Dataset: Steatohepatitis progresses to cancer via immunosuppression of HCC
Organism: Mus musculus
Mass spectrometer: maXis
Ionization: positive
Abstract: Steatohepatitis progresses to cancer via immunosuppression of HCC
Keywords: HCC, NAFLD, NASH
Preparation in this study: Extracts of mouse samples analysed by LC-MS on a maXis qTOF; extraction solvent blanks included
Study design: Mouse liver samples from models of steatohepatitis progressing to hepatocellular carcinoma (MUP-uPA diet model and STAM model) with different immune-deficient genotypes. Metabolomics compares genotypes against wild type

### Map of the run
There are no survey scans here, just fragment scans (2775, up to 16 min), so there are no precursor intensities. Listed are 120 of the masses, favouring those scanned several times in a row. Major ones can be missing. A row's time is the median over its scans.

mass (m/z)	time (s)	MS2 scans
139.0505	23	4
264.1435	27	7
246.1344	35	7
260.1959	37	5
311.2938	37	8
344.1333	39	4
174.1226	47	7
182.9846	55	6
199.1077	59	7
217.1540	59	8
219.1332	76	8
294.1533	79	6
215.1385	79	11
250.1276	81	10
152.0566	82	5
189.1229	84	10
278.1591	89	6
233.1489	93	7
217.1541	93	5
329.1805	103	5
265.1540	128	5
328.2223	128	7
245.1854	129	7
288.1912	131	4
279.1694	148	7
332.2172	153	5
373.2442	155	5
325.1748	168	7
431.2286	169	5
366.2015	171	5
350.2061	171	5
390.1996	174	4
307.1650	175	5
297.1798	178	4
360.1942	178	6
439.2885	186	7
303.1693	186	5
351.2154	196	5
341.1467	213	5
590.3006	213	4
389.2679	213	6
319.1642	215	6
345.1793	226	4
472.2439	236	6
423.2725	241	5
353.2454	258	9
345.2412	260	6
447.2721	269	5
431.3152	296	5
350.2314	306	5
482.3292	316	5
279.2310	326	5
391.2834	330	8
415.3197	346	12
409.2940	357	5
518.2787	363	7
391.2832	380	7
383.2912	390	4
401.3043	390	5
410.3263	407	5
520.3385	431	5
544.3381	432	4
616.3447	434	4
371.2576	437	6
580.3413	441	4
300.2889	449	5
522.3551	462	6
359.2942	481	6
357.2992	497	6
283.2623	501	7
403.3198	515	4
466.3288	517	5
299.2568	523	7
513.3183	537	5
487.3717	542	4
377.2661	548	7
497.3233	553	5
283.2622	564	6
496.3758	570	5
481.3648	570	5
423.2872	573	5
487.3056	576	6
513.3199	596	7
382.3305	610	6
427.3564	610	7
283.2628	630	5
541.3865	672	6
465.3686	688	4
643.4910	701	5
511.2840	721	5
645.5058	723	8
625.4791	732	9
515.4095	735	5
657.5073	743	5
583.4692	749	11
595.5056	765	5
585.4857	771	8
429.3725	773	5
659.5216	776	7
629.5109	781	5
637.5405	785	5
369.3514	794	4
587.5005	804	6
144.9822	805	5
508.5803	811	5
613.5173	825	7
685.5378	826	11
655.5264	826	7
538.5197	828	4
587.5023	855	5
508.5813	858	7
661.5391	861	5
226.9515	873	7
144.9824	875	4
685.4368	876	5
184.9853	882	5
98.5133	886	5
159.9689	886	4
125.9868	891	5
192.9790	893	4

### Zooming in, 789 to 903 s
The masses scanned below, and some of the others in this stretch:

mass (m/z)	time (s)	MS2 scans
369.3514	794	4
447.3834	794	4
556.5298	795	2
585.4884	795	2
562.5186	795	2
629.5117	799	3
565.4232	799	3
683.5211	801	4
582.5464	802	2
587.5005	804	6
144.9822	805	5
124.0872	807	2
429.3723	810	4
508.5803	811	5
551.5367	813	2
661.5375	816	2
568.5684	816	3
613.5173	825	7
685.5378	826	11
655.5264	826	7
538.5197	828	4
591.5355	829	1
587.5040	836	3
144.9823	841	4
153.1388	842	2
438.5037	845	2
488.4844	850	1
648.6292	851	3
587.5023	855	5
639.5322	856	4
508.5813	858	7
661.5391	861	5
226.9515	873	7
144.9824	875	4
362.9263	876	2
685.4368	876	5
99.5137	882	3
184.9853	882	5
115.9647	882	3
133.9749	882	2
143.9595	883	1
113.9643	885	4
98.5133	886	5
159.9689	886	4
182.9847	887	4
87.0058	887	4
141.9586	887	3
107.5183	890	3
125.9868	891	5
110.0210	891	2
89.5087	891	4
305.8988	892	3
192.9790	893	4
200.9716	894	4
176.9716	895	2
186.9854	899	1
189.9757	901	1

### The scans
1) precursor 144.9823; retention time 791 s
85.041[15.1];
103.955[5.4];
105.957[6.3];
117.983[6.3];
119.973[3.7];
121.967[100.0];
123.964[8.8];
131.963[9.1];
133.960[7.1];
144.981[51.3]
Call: Reads as inorganic or metal-containing ion. (p = 0.80)

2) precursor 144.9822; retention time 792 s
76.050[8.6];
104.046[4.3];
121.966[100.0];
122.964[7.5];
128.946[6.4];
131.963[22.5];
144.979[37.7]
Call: Reads as inorganic or metal-containing ion. (p = 0.80)

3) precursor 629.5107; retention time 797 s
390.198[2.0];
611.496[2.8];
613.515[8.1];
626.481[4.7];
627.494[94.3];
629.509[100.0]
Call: Tentative composition C38H70NaO5+.

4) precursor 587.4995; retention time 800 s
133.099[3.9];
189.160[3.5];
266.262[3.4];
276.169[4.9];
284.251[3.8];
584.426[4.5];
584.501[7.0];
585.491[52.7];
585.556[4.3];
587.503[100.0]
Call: Tentative composition C38H67O4+. This scan alone may not settle the call.

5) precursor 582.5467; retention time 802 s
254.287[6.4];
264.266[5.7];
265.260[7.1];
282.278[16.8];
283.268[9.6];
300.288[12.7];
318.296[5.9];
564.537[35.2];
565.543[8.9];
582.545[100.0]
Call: A weak lead: Cer 36:1;O3, C36H71NO4, [M+H]+. (p = 0.58).
Annotated peaks:
  282.278 = C18H36NO+
  564.537 = C36H70NO3+ (H2O lost)
  582.545 = C36H72NO4+ precursor

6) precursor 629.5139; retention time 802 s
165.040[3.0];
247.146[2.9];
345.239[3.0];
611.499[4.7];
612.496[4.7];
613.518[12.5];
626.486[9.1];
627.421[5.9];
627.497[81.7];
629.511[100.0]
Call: Tentative composition C38H70NaO5+.

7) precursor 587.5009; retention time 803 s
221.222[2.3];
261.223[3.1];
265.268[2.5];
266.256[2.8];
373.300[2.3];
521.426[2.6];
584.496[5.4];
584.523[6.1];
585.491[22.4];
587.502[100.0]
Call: Tentative composition C38H67O4+. This scan alone may not settle the call.

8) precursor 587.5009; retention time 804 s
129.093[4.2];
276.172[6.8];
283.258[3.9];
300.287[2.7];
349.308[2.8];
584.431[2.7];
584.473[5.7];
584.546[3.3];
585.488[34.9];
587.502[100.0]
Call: Tentative composition C38H67O4+. This scan alone may not settle the call.

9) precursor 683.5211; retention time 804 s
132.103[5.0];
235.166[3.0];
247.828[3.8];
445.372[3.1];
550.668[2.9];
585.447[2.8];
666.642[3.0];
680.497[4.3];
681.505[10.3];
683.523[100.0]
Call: Low-mass fragments fit 132.103 C6H14NO2+. Formula: undetermined. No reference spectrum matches.

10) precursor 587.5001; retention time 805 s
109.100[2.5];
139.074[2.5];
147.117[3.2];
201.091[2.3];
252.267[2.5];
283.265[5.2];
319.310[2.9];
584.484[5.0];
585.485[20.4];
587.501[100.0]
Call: Tentative composition C38H67O4+. This scan alone may not settle the call.

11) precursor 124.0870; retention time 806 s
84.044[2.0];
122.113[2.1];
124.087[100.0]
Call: Composition C6H10N3+; not identified further. This scan alone may not settle the call.

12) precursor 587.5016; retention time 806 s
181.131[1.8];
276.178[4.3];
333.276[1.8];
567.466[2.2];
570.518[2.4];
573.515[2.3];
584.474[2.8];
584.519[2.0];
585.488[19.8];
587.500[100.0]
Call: Tentative composition C36H68NaO4+. Another ion of the same compound would help confirm this.

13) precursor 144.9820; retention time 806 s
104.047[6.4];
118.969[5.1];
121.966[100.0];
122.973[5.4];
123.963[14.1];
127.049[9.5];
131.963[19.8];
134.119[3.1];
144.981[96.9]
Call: Reads as inorganic or metal-containing ion. (p = 0.80)

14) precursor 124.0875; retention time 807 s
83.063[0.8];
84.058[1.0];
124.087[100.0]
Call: Tentative composition C6H10N3+. This scan alone may not settle the call.

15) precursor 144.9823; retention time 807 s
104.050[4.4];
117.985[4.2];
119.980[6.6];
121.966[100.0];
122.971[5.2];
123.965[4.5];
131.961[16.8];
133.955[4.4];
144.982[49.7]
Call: Reads as inorganic or metal-containing ion. (p = 0.80)

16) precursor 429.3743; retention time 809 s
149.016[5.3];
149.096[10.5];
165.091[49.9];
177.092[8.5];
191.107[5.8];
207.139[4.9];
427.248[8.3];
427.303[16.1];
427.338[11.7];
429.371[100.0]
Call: Composition C29H49O2+; not identified further. This scan alone may not settle the call. (p = 0.94).
Annotated peaks:
  149.096 = C10H13O+
  165.091 = C10H13O2+
  177.092 = C11H13O2+
  191.107 = C12H15O2+
  207.139 = C13H19O2+
  429.371 = C29H49O2+ precursor

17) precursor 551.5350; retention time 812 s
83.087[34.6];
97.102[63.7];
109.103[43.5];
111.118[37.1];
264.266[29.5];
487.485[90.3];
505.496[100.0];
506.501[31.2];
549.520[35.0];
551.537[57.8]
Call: Tentative composition C36H71O3+. This scan alone may not settle the call. Much of the strong signal is not assigned to this ion.

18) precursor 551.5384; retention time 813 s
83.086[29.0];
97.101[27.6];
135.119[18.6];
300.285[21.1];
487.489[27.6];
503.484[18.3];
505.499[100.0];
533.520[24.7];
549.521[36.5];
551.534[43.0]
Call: Tentative composition C36H71O3+.

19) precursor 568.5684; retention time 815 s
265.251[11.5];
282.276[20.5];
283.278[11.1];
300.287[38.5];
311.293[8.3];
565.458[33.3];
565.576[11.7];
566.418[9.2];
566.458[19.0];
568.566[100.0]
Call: Composition C36H74NO3+; not identified further. This scan alone may not settle the call.

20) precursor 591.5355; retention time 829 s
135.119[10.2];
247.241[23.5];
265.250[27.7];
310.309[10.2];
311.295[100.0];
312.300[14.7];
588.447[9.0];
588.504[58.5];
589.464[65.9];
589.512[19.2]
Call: Tentative composition C38H71O4+.

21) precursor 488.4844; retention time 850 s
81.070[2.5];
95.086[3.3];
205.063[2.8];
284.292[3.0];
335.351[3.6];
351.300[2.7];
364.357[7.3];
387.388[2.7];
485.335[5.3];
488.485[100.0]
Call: Low-mass fragments fit 95.086 C7H11+, 81.070 C6H9+. Formula: undetermined. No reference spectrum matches.

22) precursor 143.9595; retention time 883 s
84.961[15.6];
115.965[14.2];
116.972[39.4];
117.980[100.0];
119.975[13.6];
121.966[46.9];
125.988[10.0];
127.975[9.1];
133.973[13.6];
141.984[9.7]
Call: Reads as inorganic or metal-containing ion. (p = 0.80)

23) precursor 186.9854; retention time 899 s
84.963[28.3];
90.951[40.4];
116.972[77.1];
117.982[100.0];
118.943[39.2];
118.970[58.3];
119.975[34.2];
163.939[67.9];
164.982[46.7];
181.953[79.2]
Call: Reads as inorganic or metal-containing ion. (p = 0.65)

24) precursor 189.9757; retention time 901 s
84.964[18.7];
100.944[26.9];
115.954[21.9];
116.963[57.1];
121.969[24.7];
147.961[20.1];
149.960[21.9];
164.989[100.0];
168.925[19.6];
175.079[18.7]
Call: Reads as inorganic or metal-containing ion. (p = 0.65)

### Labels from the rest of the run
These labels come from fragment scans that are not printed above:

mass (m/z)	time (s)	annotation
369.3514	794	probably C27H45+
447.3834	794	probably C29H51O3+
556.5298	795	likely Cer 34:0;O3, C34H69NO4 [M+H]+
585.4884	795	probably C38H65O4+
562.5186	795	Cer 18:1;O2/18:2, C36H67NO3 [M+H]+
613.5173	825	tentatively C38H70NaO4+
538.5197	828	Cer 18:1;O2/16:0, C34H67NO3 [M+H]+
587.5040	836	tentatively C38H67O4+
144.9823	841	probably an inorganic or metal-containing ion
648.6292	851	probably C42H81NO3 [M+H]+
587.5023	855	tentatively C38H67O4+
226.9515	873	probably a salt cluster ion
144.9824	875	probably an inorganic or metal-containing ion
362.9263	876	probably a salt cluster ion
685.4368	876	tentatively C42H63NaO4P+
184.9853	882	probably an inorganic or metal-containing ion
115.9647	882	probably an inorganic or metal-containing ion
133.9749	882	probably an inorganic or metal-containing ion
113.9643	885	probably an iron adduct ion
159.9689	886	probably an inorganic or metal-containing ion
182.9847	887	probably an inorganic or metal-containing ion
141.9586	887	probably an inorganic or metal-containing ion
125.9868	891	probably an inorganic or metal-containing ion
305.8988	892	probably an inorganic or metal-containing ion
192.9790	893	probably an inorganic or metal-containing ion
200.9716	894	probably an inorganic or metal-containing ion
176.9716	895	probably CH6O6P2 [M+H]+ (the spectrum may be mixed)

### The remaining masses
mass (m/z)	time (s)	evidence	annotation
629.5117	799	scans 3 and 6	tentatively C38H70NaO5+
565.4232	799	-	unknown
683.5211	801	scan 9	unknown
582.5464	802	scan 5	tentatively Cer 36:1;O3, C36H71NO4 [M+H]+
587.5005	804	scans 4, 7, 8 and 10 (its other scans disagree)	tentatively C38H67O4+
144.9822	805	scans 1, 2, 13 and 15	probably an inorganic or metal-containing ion
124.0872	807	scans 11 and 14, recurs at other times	probably C6H10N3+ (perhaps background, or a peak's tail)
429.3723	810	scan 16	probably C29H49O2+
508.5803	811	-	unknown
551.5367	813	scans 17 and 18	tentatively C36H71O3+ (the spectrum may be mixed)
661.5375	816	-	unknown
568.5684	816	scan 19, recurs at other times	probably C36H74NO3+ (perhaps background, or a peak's tail)
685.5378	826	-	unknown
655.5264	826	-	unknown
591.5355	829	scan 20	tentatively C38H71O4+
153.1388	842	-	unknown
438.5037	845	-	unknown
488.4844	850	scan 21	unknown
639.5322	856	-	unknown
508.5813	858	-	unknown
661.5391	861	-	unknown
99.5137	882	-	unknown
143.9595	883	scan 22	probably an inorganic or metal-containing ion
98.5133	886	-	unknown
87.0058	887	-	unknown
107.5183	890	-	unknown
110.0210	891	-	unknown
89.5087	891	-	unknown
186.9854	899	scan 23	probably an inorganic or metal-containing ion
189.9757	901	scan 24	probably an inorganic or metal-containing ion